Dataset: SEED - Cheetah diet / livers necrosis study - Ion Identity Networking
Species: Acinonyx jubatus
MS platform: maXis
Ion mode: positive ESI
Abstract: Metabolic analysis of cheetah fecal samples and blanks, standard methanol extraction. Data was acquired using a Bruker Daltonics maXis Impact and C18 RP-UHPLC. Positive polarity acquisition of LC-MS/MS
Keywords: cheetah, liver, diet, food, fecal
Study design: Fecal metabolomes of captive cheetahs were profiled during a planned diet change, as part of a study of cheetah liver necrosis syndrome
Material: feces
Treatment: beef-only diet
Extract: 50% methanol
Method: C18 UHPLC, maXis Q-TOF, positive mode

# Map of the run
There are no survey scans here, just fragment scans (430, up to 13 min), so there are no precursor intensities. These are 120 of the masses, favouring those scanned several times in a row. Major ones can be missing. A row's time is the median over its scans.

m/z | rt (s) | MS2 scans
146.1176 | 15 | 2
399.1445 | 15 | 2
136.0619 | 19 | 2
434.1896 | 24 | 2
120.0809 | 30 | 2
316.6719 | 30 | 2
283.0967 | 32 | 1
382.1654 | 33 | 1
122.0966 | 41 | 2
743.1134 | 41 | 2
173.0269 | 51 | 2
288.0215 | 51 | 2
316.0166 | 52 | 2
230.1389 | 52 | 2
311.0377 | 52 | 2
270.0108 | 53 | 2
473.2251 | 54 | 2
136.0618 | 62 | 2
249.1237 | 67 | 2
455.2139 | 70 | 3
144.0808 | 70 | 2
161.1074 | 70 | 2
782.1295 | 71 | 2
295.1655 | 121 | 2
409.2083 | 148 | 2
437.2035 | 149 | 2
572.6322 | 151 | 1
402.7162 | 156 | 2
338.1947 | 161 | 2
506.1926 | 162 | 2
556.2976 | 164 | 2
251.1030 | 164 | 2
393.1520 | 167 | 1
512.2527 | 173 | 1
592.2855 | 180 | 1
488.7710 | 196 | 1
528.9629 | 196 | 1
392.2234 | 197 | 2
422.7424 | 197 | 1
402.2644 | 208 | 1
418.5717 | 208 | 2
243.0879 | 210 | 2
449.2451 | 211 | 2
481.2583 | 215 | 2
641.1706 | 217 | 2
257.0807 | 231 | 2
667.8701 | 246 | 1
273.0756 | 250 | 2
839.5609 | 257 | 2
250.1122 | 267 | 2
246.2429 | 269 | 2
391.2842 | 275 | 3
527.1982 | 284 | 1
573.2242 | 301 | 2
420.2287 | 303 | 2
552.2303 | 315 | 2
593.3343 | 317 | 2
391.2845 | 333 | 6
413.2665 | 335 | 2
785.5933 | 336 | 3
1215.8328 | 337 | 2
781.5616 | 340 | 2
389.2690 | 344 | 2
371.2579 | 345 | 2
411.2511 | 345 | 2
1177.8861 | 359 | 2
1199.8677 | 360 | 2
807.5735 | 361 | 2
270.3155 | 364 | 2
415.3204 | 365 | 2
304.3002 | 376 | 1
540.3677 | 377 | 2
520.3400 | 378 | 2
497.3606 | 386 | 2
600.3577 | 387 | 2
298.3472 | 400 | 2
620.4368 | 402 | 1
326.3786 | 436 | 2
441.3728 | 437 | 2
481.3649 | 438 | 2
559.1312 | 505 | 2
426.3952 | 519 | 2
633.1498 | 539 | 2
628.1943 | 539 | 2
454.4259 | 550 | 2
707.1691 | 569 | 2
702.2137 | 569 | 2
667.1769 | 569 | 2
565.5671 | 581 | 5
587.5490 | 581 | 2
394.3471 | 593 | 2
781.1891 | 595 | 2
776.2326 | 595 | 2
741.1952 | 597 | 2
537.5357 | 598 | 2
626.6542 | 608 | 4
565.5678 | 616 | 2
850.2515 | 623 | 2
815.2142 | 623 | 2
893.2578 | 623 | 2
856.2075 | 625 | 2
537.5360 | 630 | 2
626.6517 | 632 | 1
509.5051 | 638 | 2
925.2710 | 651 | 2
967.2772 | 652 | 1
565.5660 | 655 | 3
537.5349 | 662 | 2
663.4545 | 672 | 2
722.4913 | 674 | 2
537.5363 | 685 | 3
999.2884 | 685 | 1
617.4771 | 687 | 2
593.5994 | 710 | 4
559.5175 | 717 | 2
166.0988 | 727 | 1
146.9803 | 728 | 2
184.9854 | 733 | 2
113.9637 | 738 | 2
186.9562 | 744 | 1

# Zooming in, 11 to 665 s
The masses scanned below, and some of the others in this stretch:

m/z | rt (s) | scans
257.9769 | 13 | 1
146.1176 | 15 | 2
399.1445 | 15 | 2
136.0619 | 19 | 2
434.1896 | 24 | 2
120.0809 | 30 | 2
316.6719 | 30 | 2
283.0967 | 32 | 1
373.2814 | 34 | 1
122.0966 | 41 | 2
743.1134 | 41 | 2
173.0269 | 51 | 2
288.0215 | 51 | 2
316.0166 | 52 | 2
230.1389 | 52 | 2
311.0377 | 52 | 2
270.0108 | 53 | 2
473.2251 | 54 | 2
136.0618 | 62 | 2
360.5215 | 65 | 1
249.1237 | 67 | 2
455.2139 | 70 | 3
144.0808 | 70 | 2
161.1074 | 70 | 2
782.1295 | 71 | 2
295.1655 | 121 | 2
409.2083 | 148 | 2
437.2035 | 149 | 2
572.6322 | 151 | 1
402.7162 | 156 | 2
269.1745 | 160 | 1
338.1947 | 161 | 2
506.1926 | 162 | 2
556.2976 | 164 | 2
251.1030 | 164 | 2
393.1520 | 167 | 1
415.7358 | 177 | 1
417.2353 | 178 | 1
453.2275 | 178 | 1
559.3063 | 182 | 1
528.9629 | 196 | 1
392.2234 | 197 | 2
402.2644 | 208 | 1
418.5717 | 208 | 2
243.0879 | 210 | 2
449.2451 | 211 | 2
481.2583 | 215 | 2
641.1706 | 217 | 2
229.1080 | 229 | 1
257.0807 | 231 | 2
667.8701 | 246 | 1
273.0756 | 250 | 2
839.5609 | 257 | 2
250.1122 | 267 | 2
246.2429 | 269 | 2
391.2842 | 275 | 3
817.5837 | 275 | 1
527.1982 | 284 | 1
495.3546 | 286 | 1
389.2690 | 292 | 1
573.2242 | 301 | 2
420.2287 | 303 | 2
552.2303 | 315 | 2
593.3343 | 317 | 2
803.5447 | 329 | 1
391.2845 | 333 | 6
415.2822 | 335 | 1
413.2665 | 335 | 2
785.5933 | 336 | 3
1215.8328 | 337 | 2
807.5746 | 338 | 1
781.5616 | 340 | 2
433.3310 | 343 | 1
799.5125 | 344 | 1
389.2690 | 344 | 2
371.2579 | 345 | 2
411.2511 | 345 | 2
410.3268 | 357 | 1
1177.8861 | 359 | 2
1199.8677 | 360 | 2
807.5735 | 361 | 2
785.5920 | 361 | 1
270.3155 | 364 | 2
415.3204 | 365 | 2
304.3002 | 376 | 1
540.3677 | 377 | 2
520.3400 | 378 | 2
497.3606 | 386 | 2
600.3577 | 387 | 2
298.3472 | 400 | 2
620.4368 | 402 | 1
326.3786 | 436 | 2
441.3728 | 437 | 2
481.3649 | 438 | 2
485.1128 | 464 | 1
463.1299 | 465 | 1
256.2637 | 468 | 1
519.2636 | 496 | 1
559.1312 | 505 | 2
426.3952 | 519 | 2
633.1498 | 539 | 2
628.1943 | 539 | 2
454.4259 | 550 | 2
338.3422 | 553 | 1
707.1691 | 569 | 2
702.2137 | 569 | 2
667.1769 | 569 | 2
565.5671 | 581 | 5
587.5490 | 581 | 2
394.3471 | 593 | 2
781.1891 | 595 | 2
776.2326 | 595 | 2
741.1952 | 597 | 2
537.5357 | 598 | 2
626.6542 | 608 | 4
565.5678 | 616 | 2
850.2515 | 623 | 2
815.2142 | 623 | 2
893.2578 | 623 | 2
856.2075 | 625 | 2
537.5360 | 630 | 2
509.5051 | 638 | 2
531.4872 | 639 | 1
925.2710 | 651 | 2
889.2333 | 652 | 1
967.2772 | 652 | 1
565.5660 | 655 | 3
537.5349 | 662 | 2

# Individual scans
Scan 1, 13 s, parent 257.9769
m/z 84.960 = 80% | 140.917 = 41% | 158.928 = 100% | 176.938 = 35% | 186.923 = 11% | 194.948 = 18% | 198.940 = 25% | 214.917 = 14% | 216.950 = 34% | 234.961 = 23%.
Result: Likely inorganic or metal-containing ion. Confidence 0.80.

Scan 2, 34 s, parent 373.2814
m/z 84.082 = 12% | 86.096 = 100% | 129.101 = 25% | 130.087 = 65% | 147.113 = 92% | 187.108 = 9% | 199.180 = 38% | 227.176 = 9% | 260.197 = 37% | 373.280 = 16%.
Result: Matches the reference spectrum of isoleucylisoleucyllysine. Formula C18H36N4O4, ion [M+H]+, structure CCC(C)C(N)C(=O)NC(C(=O)NC(CCCCN)C(=O)O)C(C)CC. Isomers are not excluded.
Fragment ions:
86.096 C5H12N+
147.113 C6H15N2O2+
199.180 C11H23N2O+
227.176 C12H23N2O2+
260.197 C12H26N3O3+
373.280 C18H37N4O4+ (precursor)

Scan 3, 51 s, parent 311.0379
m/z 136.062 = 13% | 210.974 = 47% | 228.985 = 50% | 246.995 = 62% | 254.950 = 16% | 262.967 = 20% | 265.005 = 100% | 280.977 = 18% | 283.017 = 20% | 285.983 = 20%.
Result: Likely metal adduct ion. Confidence 0.55.

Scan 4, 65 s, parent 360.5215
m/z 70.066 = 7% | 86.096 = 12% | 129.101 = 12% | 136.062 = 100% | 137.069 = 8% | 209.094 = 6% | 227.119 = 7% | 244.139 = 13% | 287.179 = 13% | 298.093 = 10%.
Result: Small ions: 136.062 C5H6N5+, 86.096 C5H12N+. Possible markers: 136.062 (protonated adenine). No confident formula. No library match.

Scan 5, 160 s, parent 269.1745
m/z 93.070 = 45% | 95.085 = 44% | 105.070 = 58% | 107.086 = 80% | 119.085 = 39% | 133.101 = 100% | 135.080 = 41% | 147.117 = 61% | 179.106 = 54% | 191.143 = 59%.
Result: Small ions: 147.117 C11H15+, 133.101 C10H13+, 119.085 C9H11+, 105.070 C8H9+, 95.085 C7H11+, 93.070 C7H9+. No confident formula. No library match.

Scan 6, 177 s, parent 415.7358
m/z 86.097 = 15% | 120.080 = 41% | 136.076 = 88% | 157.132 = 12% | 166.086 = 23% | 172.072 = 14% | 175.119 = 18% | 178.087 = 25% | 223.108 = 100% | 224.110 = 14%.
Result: Small ions: 172.072 C6H10N3O3+, 136.076 C8H10NO+, 120.080 C8H10N+. Possible markers: 136.076 (tyrosine immonium), 120.080 (phenylalanine immonium). No confident formula. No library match.

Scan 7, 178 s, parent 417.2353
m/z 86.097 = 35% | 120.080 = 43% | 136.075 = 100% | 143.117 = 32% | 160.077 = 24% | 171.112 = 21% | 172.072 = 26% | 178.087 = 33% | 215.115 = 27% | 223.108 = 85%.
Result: Small ions: 136.075 C8H10NO+, 120.080 C8H10N+. Possible markers: 136.075 (tyrosine immonium), 120.080 (phenylalanine immonium). No confident formula. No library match.

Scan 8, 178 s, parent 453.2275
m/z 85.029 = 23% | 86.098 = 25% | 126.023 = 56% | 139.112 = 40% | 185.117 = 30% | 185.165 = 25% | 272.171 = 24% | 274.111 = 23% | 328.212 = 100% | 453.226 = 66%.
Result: Ion C19H37N2O8S+, likely [M+H]+ of C19H36N2O8S; structure open. Confidence 0.90.
Candidates for C19H36N2O8S [M+H]+, with the chance of each:
C[N+](C)(C)CC(CC(=O)[O-])OC(=O)CCCCCCCCC(=O)NCCS(=O)(=O)O (in silico) (0.22)
none of these (0.78)
Fragment ions:
85.029 C4H5O2+
126.023 C2H8NO3S+
139.112 C9H15O+
185.117 C10H17O3+
185.165 C10H21N2O+
274.111 C12H20NO4S+
328.212 C17H30NO5+
453.226 C19H37N2O8S+ (precursor)

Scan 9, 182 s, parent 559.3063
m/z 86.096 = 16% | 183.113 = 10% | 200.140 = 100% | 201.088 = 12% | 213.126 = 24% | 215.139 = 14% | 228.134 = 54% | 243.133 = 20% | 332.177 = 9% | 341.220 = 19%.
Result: Ion C24H43N6O9+, likely [M+H]+ of C24H42N6O9; structure open. Confidence 0.90.
Fragment ions:
86.096 C5H12N+
183.113 C9H15N2O2+
200.140 C9H18N3O2+
201.088 C9H9N6+
213.126 C13H15N3+•
215.139 C10H19N2O3+
228.134 C10H18N3O3+
243.133 C11H19N2O4+
332.177 C9H26N5O8+

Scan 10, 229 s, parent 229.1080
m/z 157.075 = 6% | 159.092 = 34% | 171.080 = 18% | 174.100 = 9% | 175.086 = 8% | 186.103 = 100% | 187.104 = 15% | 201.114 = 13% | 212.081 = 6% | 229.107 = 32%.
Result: Ion formula probably C12H13N4O+. Confidence 0.72.
Candidates for C12H12N4O [M+H]+, with the chance of each:
CC1(C)CC2(C)OC(=N)C1(C#N)C2(C#N)C#N (0.39)
none of these (0.61)
Fragment ions:
159.092 C10H11N2+
175.086 C10H11N2O+
186.103 C11H12N3+
201.114 C11H13N4+
229.107 C12H13N4O+ (precursor)

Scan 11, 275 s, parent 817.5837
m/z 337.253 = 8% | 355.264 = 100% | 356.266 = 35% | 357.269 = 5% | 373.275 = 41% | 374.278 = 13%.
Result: Ion formula C48H81O10+; adduct and structure open. Confidence 1.00. Likely class: Steroids and steroid derivatives.
Fragment ions:
337.253 C24H33O+
355.264 C24H35O2+
373.275 C24H37O3+

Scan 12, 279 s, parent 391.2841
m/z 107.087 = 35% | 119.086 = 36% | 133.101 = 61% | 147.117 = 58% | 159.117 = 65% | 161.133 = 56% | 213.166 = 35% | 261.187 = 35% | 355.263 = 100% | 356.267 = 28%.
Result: Ion C24H39O4+, likely [M+H]+ of C24H38O4; structure open. Confidence 0.78.
Candidates, with the chance of each:
CC(CCC(=O)O)C1CCC2C3CC(=O)C4CC(O)CCC4(C)C3CCC12C as [M+H]+ (0.16)
3beta,7beta-Dihydroxychol-5-en-24-oic Acid, CC(CCC(=O)O)C1CCC2C3C(O)C=C4CC(O)CCC4(C)C3CCC12C as [M+H]+ (0.06)
Muricholic acid, CC(CCC(=O)O)C1CCC2C3C(O)C(O)C4CC(O)CCC4(C)C3CCC12C as [M+H-H2O]+ (0.04)
12alpha-hydroxy-3-oxo-5beta-cholan-24-oate, CC(CCC(=O)O)C1CCC2C3CCC4CC(=O)CCC4(C)C3CC(O)C12C as [M+H]+ (0.04)
none of these (0.70)
Fragment ions:
119.086 C9H11+
133.101 C10H13+
147.117 C11H15+
159.117 C12H15+
161.133 C12H17+
355.263 C24H35O2+

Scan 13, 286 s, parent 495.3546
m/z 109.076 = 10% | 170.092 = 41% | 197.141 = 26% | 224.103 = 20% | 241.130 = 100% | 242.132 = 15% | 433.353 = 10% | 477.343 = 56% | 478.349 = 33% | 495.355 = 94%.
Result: Ion C26H47N4O5+, likely [M+H]+ of C26H46N4O5; structure open. Confidence 0.97.
Candidates for C26H46N4O5 [M+H]+, with the chance of each:
CCCCCCCCCCCCCC(O)CC(=O)NCCC(=O)NC(Cc1cncn1C)C(=O)O (in silico) (0.06)
Cn1cncc1CC(NC(=O)CCNC(=O)CCCCCCCCCCCCCCCO)C(=O)O (in silico) (0.04)
none of these (0.90)
Fragment ions:
109.076 C6H9N2+
170.092 C7H12N3O2+
224.103 C10H14N3O3+
241.130 C10H17N4O3+
433.353 C25H45N4O2+
477.343 C26H45N4O4+
495.355 C26H47N4O5+ (precursor)

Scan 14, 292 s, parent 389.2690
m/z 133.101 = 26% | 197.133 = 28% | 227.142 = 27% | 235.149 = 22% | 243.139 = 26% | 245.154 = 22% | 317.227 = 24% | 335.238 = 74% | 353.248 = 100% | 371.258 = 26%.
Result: Ion formula C24H37O4+; adduct and structure open. Confidence 1.00.
Fragment ions:
133.101 C10H13+
197.133 C15H17+
243.139 C16H19O2+
245.154 C16H21O2+
317.227 C24H29+
335.238 C24H31O+
353.248 C24H33O2+
371.258 C24H35O3+

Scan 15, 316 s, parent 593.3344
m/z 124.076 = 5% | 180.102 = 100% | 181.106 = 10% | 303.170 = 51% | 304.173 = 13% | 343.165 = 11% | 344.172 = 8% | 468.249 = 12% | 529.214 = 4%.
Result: Ion C33H45N4O6+, likely [M+H]+ of C33H44N4O6; structure open. Confidence 0.98.
Candidates for C33H44N4O6 [M+H]+, with the chance of each:
Urobilinogen, CCC1=C(C)C(Cc2[nH]c(Cc3[nH]c(CC4NC(=O)C(C)=C4CC)c(C)c3CCC(=O)O)c(CCC(=O)O)c2C)NC1=O (0.47)
CCC1=C(C)C(Cc2[nH]c(Cc3[nH]c(CC4NC(=O)C(CC)=C4C)c(C)c3CCC(=O)O)c(CCC(=O)O)c2C)NC1=O (0.14)
none of these (0.39)
Fragment ions:
124.076 C7H10NO+
180.102 C10H14NO2+
303.170 C17H23N2O3+
343.165 C19H23N2O4+
468.249 C26H34N3O5+

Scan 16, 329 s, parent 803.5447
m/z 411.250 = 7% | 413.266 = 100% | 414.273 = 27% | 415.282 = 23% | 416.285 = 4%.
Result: Ion formula C48H76NaO8+; adduct and structure open. Confidence 1.00.
Fragment ions:
411.250 C24H36NaO4+
413.266 C24H38NaO4+
415.282 C24H40NaO4+

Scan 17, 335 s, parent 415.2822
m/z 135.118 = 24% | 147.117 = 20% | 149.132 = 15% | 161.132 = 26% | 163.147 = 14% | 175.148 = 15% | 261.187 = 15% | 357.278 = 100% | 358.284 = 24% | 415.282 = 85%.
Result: [M+Na]+ of C24H40O4. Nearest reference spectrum ChenoDeoxyCholic acid, CC(CCC(=O)O)C1CCC2C3C(O)CC4CC(O)CCC4(C)C3CCC12C; the fit is partial, so an isomer is as likely. The isomer Deoxycholic acid (CC(CCC(=O)O)C1CCC2C3CCC4CC(O)CCC4(C)C3CC(O)C12C) fits about as well.
Fragment ions:
135.118 C10H15+
147.117 C11H15+
149.132 C11H17+
161.132 C12H17+
163.147 C12H19+
175.148 C13H19+
415.282 C24H40NaO4+ (precursor)

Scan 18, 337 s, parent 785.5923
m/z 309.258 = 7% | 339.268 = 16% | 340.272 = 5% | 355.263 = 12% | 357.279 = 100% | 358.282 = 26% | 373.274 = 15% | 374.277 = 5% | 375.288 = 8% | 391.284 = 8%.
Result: Comes out with scan 17, and the two masses fit one molecule, C24H40O4, as [M+Na]+ there and [2M+H]+ here. The ion is then C48H81O8+.
Fragment ions:
309.258 C23H33+
339.268 C24H35O+
355.263 C24H35O2+
357.279 C24H37O2+
373.274 C24H37O3+
375.288 C24H39O3+
391.284 C24H39O4+

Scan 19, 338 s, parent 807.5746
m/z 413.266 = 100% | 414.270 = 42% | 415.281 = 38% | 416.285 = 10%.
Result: Elutes with scan 17, and the two masses fit one molecule, C24H40O4, as [M+Na]+ there and [2M+Na]+ here. That would make the ion C48H80NaO8+.
Candidates for C24H40O4 [2M+Na]+, with the chance of each:
ChenoDeoxyCholic acid, CC(CCC(=O)O)C1CCC2C3C(O)CC4CC(O)CCC4(C)C3CCC12C (0.12)
Hyodeoxycholic acid, CC(CCC(=O)O)C1CCC2C3CC(O)C4CC(O)CCC4(C)C3CCC12C (0.09)
CC(CCC(=O)O)C1CCC2C3CCC4CC(O)CCC4(C)C3C(O)CC12C (0.07)
Isodeoxycholic acid, CC(CCC(=O)O)C1CCC2C3C(O)CC4CCCCC4(C)C3CC(O)C12C (0.03)
none of these (0.69)
Fragment ions:
413.266 C24H38NaO4+
415.281 C24H40NaO4+

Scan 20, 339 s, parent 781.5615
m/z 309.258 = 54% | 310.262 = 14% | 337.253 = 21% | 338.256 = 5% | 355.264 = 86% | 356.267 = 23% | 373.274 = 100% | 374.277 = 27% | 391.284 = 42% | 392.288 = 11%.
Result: Ion formula C48H77O8+; adduct and structure open. Confidence 1.00.
Fragment ions:
309.258 C23H33+
337.253 C24H33O+
355.264 C24H35O2+
373.274 C24H37O3+
391.284 C24H39O4+

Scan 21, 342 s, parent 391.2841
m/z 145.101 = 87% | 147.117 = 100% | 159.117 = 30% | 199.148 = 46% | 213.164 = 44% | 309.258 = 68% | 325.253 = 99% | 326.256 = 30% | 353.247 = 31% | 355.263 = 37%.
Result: C24H38O4, [M+H]+: 12-Ketolithocholic acid or an isomer (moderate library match). CC(CCC(=O)O)C1CCC2C3CCC4CC(O)CCC4(C)C3CC(=O)C12C.
Fragment ions:
145.101 C11H13+
147.117 C11H15+
159.117 C12H15+
199.148 C15H19+
213.164 C16H21+
309.258 C23H33+
355.263 C24H35O2+

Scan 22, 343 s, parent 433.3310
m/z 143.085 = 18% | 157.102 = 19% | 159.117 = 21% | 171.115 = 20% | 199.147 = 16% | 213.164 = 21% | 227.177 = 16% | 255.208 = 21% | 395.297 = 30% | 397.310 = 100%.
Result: Ion formula C27H45O4+; adduct and structure open. Confidence 0.99. Likely class: Steroids and steroid derivatives.
Fragment ions:
143.085 C11H11+
157.102 C12H13+
159.117 C12H15+
199.147 C15H19+
213.164 C16H21+
397.310 C27H41O2+

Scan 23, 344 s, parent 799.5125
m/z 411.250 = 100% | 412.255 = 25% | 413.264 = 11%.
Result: Ion formula C48H72NaO8+; adduct and structure open. Confidence 1.00. Likely class: Steroids and steroid derivatives.
Fragment ions:
411.250 C24H36NaO4+

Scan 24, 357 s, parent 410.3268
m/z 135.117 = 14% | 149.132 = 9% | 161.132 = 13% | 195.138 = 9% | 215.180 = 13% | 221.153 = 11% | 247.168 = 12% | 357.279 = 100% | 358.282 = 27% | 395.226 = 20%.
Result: [M+NH4]+ of C24H40O4. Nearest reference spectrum Deoxycholic acid, C12(C)CCC(O)CC1CCC1C2CC(O)C2(C)C(C(C)CCC(=O)O)CCC12; the fit is partial, so an isomer is as likely. The isomer ChenoDeoxyCholic acid (CC(CCC(=O)O)C1CCC2C3C(O)CC4CC(O)CCC4(C)C3CCC12C) fits about as well.
Fragment ions:
135.117 C10H15+
149.132 C11H17+
195.138 C12H19O2+
215.180 C16H23+
221.153 C14H21O2+
357.279 C24H37O2+

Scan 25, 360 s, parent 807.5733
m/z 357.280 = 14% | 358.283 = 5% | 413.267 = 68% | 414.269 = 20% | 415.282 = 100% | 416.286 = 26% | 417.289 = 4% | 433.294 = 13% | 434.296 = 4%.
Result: Comes out with scan 24, and together they fit one molecule, C24H40O4, as [M+NH4]+ there and [2M+Na]+ here. That would make the ion C48H80NaO8+.
Fragment ions:
357.280 C24H37O2+
413.267 C24H38NaO4+
415.282 C24H40NaO4+

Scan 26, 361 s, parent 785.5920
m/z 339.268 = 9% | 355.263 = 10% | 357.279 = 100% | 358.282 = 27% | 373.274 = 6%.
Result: Elutes with scan 24, and the two masses fit one molecule, C24H40O4, as [M+NH4]+ there and [2M+H]+ here. That would make the ion C48H81O8+.
Fragment ions:
339.268 C24H35O+
355.263 C24H35O2+
357.279 C24H37O2+
373.274 C24H37O3+

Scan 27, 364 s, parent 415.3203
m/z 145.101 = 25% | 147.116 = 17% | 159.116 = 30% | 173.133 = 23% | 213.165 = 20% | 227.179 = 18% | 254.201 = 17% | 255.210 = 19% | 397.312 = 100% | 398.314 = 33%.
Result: [M+H-2H2O]+, C27H46O5, CC(CCCC(C)C1CCC2C3C(O)CC4CC(O)CCC4(C)C3CC(O)C12C)C(=O)O, trihydroxycholestanoic acid [level 2].
Fragment ions:
145.101 C11H13+
147.116 C11H15+
159.116 C12H15+
173.133 C13H17+
213.165 C16H21+
227.179 C17H23+
255.210 C19H27+
397.312 C27H41O2+

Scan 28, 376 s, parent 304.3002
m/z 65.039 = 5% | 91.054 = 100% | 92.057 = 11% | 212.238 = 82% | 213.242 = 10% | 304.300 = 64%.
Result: Benzododecinium, CCCCCCCCCCCC[N+](C)(C)Cc1ccccc1 or a close isomer (C21H38N, [M]+). Confidence 0.95.
Fragment ions:
65.039 C5H5+
91.054 C7H7+
212.238 C14H30N+
304.300 C21H38N+ (precursor)

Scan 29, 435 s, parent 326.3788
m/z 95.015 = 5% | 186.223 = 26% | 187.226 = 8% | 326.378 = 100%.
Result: [M]+ of C22H48N; a weak lead is Didecyl-dimethylammonium, CCCCCCCCCC[N+](C)(C)CCCCCCCCCC or something close to it.

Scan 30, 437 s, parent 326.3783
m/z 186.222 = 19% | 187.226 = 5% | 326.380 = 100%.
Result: Didecyl-dimethylammonium, CCCCCCCCCC[N+](C)(C)CCCCCCCCCC or a close isomer (C22H48N, [M]+). Confidence 0.96.
Fragment ions:
186.222 C12H28N+
326.380 C22H48N+ (precursor)

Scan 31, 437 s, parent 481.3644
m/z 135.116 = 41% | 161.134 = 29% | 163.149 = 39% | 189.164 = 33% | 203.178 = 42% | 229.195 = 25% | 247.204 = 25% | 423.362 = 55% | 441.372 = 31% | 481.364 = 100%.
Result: Ion C30H50NaO3+, likely [M+Na]+ of C30H50O3; structure open. Confidence 0.86.
Fragment ions:
135.116 C10H15+
163.149 C12H19+
189.164 C14H21+
229.195 C17H25+
423.362 C30H47O+
481.364 C30H50NaO3+ (precursor)

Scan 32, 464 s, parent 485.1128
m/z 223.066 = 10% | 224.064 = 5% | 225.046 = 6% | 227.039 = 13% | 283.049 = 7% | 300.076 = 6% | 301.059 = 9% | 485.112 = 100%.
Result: Ion formula C23H21F3N2NaO3S+; adduct and structure open. This ion alone may not settle the call. Confidence 0.90.
Fragment ions:
227.039 C11H6F2N2Na+
485.112 C23H21F3N2NaO3S+ (precursor)

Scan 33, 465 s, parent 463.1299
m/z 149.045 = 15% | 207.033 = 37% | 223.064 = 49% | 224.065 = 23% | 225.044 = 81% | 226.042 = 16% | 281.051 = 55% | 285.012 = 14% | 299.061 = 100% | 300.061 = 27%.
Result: No confident formula. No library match.

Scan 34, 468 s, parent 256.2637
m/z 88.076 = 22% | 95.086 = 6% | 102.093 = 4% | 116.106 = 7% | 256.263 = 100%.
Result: [M+H]+ of C16H33NO; a weak lead is Palmitamide, CCCCCCCCCCCCCCCC(N)=O or something close to it. Confidence 0.67.
Candidates for C16H33NO [M+H]+, with the chance of each:
Palmitamide, CCCCCCCCCCCCCCCC(N)=O (0.32)
none of these (0.68)
Fragment ions:
88.076 C4H10NO+
95.086 C7H11+
256.263 C16H34NO+ (precursor)

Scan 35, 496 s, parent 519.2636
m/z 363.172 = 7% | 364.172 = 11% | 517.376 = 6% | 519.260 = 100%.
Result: Ion formula probably C32H36N2NaO3+. This ion alone may not settle the call.

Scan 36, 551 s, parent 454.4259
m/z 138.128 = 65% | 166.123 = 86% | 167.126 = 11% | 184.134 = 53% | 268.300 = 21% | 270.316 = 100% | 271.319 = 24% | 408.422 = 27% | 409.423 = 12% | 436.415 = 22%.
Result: [M+H]+ of C28H55NO3; a weak lead is 10-(octadecylamino)-10-oxodecanoic acid, CCCCCCCCCCCCCCCCCCNC(=O)CCCCCCCCC(=O)O or something close to it. Confidence 0.69.
Fragment ions:
138.128 C9H16N+
166.123 C10H16NO+
184.134 C10H18NO2+
268.300 C18H38N+
270.316 C18H40N+
408.422 C27H54NO+
436.415 C28H54NO2+

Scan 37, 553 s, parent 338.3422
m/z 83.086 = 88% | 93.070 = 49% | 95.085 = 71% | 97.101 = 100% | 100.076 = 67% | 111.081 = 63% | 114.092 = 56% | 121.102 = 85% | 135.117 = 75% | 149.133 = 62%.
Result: Ion C22H44NO+, likely [M+H]+ of C22H43NO; structure open. Confidence 0.96. Likely class: Fatty Acyls.
Fragment ions:
83.086 C6H11+
93.070 C7H9+
95.085 C7H11+
97.101 C7H13+
100.076 C5H10NO+
111.081 C7H11O+
114.092 C6H12NO+
121.102 C9H13+
135.117 C10H15+
149.133 C11H17+

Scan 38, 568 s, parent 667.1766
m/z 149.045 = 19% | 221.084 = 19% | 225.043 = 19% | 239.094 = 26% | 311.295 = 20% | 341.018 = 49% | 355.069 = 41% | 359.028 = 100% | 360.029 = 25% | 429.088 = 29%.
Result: Likely siloxane background ion. Confidence 0.95.

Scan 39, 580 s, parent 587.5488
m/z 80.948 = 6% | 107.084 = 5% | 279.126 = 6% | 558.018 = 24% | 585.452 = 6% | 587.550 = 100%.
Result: Ion formula C36H72N2NaO2+; adduct and structure open. This ion alone may not settle the call.

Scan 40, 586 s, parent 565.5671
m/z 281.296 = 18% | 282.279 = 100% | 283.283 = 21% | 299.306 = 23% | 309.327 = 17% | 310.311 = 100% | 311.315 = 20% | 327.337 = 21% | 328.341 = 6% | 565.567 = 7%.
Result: Likely N-[2-(hexadecanoylamino)ethyl]octadecanamide, CCCCCCCCCCCCCCCCCC(=O)NCCNC(=O)CCCCCCCCCCCCCCC or a close isomer (C36H72N2O2, [M+H]+). Confidence 0.73.
Fragment ions:
281.296 C18H37N2+
282.279 C18H36NO+
299.306 C18H39N2O+
309.327 C20H41N2+
310.311 C20H40NO+
327.337 C20H43N2O+
565.567 C36H73N2O2+ (precursor)

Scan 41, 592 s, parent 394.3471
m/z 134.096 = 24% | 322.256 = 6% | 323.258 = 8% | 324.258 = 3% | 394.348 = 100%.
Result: Likely DODPA, CC(C)(C)CC(C)(C)c1ccc(Nc2ccc(C(C)(C)CC(C)(C)C)cc2)cc1 or a close isomer (C28H43N, [M+H]+). Confidence 0.74. Likely class: Benzene and substituted derivatives. A better scan would help confirm this.
Candidates for C28H43N [M+H]+, with the chance of each:
DODPA, CC(C)(C)CC(C)(C)c1ccc(Nc2ccc(C(C)(C)CC(C)(C)C)cc2)cc1 (0.43)
CCCCCC(C)(C)c1ccc(Nc2ccc(C(C)(C)CCCCC)cc2)cc1 (0.09)
CCCC(C)C(C)(C)c1ccc(Nc2ccc(C(C)(C)C(C)CCC)cc2)cc1 (0.03)
none of these (0.45)
Fragment ions:
134.096 C9H12N+
394.348 C28H44N+ (precursor)

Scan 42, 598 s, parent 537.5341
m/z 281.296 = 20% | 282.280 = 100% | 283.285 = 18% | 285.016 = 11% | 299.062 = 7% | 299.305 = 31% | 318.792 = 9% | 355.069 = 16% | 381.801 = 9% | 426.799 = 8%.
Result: [M+H]+ of C34H68N2O2; a weak lead is N-[2-(hexadecanoylamino)ethyl]hexadecanamide, CCCCCCCCCCCCCCCC(=O)NCCNC(=O)CCCCCCCCCCCCCCC or something close to it. Confidence 0.63.
Fragment ions:
281.296 C18H37N2+
282.280 C18H36NO+
299.305 C18H39N2O+

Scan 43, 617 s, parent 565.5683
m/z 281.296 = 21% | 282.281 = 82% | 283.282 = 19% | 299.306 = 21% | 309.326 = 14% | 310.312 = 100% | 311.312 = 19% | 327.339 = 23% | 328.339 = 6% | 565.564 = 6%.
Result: Ion formula probably C36H73N2O2+. This spectrum alone may not be enough to confirm it.

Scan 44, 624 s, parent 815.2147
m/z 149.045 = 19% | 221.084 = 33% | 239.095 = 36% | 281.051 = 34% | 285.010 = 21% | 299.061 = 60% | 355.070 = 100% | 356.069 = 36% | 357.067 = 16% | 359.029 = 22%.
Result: Small ions: 149.045 C5H9O5+. No confident formula. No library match.

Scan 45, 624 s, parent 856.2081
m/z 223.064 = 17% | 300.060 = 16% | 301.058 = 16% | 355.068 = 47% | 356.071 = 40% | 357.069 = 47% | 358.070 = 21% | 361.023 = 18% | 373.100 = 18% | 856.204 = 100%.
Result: No confident formula. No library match.

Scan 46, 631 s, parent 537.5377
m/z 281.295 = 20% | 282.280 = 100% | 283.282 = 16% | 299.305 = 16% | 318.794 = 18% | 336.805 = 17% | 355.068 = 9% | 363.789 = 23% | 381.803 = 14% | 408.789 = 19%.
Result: [M+H]+ of C34H68N2O2; a weak lead is N-[2-(hexadecanoylamino)ethyl]hexadecanamide, CCCCCCCCCCCCCCCC(=O)NCCNC(=O)CCCCCCCCCCCCCCC or something close to it. Confidence 0.63.
Fragment ions:
281.295 C18H37N2+
282.280 C18H36NO+
299.305 C18H39N2O+

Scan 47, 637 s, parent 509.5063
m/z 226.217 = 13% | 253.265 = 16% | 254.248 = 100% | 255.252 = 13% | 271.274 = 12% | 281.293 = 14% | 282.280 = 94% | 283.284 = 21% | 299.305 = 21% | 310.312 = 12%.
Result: [M+H]+ of C32H64N2O2; a weak lead is N-[2-(tetradecanoylamino)ethyl]hexadecanamide, CCCCCCCCCCCCCCCC(=O)NCCNC(=O)CCCCCCCCCCCCC or something close to it. Confidence 0.50.
Fragment ions:
226.217 C14H28NO+
253.265 C16H33N2+
254.248 C16H32NO+
271.274 C16H35N2O+
282.280 C18H36NO+
299.305 C18H39N2O+
310.312 C20H40NO+

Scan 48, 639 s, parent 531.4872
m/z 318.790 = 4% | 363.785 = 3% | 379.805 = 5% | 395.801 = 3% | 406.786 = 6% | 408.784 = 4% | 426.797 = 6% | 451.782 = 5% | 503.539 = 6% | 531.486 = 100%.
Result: Appears at about the same time as scan 47, and the two masses fit one molecule, C32H64N2O2, as [M+H]+ there and [M+Na]+ here. The ion is then C32H64N2NaO2+.

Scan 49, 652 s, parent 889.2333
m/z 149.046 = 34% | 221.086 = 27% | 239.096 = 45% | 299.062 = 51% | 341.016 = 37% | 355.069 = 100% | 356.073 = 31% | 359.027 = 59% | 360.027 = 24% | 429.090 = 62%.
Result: Small ions: 149.046 C6H5N4O+. No confident formula. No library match.

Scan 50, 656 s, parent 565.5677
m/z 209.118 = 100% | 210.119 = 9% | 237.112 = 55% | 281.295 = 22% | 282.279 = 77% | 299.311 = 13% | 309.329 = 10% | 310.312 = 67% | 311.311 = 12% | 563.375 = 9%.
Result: Ion formula C36H73N2O2+; adduct and structure open. Much of the strong signal is not assigned to this ion.

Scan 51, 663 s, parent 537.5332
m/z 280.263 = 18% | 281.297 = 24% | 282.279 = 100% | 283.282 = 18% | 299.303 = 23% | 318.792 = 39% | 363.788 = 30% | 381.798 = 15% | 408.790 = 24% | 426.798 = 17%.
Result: Likely N-[2-(hexadecanoylamino)ethyl]hexadecanamide, CCCCCCCCCCCCCCCC(=O)NCCNC(=O)CCCCCCCCCCCCCCC or a close isomer (C34H68N2O2, [M+H]+).

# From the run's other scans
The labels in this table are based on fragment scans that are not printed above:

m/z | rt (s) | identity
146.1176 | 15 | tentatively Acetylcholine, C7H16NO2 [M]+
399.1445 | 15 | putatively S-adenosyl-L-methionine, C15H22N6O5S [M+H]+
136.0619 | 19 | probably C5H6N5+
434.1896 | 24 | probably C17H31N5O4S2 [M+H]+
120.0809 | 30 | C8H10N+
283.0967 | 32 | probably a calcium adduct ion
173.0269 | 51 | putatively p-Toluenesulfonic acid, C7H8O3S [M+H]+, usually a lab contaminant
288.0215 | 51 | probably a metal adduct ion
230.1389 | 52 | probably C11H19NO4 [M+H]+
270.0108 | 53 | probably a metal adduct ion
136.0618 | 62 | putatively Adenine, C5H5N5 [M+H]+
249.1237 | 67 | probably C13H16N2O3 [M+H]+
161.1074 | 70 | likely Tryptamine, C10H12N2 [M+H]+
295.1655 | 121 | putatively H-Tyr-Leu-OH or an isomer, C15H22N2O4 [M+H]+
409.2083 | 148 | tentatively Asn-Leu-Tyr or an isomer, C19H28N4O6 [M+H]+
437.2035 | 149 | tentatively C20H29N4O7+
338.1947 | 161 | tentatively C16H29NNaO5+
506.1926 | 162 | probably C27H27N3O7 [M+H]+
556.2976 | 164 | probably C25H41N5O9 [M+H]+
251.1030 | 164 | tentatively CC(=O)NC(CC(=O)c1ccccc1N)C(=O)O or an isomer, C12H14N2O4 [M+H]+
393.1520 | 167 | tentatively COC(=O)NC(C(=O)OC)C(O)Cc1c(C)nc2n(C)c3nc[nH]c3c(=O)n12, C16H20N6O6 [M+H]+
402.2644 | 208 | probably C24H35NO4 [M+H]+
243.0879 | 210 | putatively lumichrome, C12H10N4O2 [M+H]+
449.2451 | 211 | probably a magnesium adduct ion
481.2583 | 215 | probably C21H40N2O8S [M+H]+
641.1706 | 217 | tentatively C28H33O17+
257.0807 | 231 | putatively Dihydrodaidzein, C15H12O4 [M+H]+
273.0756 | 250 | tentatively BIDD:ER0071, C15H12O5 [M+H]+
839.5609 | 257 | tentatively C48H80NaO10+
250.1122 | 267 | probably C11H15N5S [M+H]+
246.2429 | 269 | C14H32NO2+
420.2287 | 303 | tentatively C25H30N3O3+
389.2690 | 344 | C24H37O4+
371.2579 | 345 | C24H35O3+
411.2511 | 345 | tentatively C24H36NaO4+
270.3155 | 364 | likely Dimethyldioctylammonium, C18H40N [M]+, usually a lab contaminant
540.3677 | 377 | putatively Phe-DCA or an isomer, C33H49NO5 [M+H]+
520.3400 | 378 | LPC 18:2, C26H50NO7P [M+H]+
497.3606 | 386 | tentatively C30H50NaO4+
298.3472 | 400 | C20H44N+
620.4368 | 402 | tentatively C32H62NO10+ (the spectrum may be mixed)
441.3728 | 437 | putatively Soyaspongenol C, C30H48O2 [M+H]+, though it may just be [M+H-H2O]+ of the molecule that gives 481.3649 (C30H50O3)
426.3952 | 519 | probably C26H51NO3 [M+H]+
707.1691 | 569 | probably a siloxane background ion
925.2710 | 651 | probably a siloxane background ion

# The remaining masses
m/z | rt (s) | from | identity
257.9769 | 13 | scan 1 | probably an inorganic or metal-containing ion
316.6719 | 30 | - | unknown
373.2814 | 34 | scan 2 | putatively isoleucylisoleucyllysine or an isomer, C18H36N4O4 [M+H]+
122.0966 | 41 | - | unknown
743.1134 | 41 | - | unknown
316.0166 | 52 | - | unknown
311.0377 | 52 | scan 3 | probably a metal adduct ion
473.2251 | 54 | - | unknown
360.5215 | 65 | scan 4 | unknown
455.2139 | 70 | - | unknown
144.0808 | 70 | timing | probably [M+H-NH3]+ of the molecule that gives 161.1074 (likely Tryptamine)
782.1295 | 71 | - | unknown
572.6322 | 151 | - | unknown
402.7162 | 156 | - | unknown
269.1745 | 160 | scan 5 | unknown
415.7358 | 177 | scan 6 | unknown
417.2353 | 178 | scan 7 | unknown
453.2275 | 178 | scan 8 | probably C19H36N2O8S [M+H]+
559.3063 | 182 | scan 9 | probably C24H42N6O9 [M+H]+
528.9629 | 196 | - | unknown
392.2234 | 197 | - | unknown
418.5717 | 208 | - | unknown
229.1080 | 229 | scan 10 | tentatively C12H13N4O+
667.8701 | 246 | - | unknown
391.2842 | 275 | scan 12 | probably C24H38O4 [M+H]+
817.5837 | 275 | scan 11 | C48H81O10+
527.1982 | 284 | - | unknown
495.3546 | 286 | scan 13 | probably C26H46N4O5 [M+H]+
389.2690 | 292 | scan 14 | C24H37O4+
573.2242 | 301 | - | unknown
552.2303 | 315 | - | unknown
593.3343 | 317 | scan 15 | probably C33H44N4O6 [M+H]+
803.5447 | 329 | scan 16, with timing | probably [2M+Na]+ of the molecule that gives 391.2845 (tentatively 12-Ketolithocholic acid or an isomer)
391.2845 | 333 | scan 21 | tentatively 12-Ketolithocholic acid or an isomer, C24H38O4 [M+H]+
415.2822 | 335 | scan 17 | tentatively ChenoDeoxyCholic acid or an isomer, C24H40O4 [M+Na]+
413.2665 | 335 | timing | probably [M+Na]+ of the molecule that gives 391.2845 (tentatively 12-Ketolithocholic acid or an isomer)
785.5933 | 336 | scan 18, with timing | probably [2M+H]+ of the molecule that gives 415.2822 (tentatively ChenoDeoxyCholic acid or an isomer)
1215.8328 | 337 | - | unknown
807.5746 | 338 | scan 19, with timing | probably [2M+Na]+ of the molecule that gives 415.2822 (tentatively ChenoDeoxyCholic acid or an isomer)
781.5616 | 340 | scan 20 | C48H77O8+
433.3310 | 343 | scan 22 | C27H45O4+
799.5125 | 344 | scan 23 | C48H72NaO8+
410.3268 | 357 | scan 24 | tentatively Deoxycholic acid or an isomer, C24H40O4 [M+NH4]+
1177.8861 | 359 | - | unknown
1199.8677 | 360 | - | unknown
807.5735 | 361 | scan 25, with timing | probably [2M+Na]+ of the molecule that gives 410.3268 (tentatively Deoxycholic acid or an isomer)
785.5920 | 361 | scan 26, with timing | probably [2M+H]+ of the molecule that gives 410.3268 (tentatively Deoxycholic acid or an isomer)
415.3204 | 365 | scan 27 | putatively trihydroxycholestanoic acid, C27H46O5 [M+H-2H2O]+
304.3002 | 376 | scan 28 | Benzododecinium or an isomer, C21H38N [M]+, usually a lab contaminant
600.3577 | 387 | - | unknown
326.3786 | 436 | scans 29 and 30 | Didecyl-dimethylammonium or an isomer, C22H48N [M]+, usually a lab contaminant
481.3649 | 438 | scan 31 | probably C30H50O3 [M+Na]+
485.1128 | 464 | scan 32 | probably C23H21F3N2NaO3S+
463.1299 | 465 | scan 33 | unknown
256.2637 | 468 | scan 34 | tentatively Palmitamide or an isomer, C16H33NO [M+H]+, usually a lab contaminant
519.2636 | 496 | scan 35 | tentatively C32H36N2NaO3+
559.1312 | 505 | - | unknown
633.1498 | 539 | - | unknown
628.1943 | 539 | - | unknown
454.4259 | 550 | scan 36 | tentatively 10-(octadecylamino)-10-oxodecanoic acid or an isomer, C28H55NO3 [M+H]+, usually a lab contaminant
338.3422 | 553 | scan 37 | probably C22H43NO [M+H]+
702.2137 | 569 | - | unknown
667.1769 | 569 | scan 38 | probably a siloxane background ion
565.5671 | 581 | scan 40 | likely N-[2-(hexadecanoylamino)ethyl]octadecanamide or an isomer, C36H72N2O2 [M+H]+, usually a lab contaminant
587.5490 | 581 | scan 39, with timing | probably [M+Na]+ of the molecule that gives 565.5671 (likely N-[2-(hexadecanoylamino)ethyl]octadecanamide or an isomer), usually a lab contaminant
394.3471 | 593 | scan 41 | likely DODPA or an isomer, C28H43N [M+H]+, usually a lab contaminant
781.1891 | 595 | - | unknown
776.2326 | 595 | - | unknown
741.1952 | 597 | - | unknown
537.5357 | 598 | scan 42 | tentatively N-[2-(hexadecanoylamino)ethyl]hexadecanamide or an isomer, C34H68N2O2 [M+H]+, usually a lab contaminant
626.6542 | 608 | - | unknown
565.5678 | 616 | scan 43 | tentatively C36H73N2O2+
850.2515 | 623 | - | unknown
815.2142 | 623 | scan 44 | unknown
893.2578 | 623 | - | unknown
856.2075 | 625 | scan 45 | unknown
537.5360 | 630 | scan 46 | tentatively N-[2-(hexadecanoylamino)ethyl]hexadecanamide or an isomer, C34H68N2O2 [M+H]+, usually a lab contaminant
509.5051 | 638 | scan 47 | tentatively N-[2-(tetradecanoylamino)ethyl]hexadecanamide or an isomer, C32H64N2O2 [M+H]+, usually a lab contaminant
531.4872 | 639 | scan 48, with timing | probably [M+Na]+ of the molecule that gives 509.5051 (C32H64N2O2), usually a lab contaminant
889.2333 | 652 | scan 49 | unknown
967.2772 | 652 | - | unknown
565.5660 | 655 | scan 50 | probably C36H73N2O2+ (the spectrum may be mixed)
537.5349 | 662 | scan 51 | likely N-[2-(hexadecanoylamino)ethyl]hexadecanamide or an isomer, C34H68N2O2 [M+H]+, usually a lab contaminant

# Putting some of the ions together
- At 70 s, 2 masses probably come from one molecule, likely Tryptamine (C10H12N2): 161.1074 [M+H]+ and 144.0808 [M+H-NH3]+.
- At 333 s, 3 masses probably come from one molecule, tentatively 12-Ketolithocholic acid or an isomer (C24H38O4): 391.2845 [M+H]+, 413.2665 [M+Na]+ and 803.5447 [2M+Na]+.
- At 335 s, 3 masses probably come from one molecule, tentatively ChenoDeoxyCholic acid or an isomer (C24H40O4): 415.2822 [M+Na]+, 785.5933 [2M+H]+ and 807.5746 [2M+Na]+.
- At 357 s, 3 masses probably come from one molecule, tentatively Deoxycholic acid or an isomer (C24H40O4): 410.3268 [M+NH4]+, 785.5920 [2M+H]+ and 807.5735 [2M+Na]+.
- At 581 s, 2 masses probably come from one molecule, likely N-[2-(hexadecanoylamino)ethyl]octadecanamide or an isomer (C36H72N2O2), usually a lab contaminant: 565.5671 [M+H]+ and 587.5490 [M+Na]+.
- At 638 s, 2 masses probably come from one molecule, tentatively N-[2-(tetradecanoylamino)ethyl]hexadecanamide or an isomer (C32H64N2O2), usually a lab contaminant: 509.5051 [M+H]+ and 531.4872 [M+Na]+.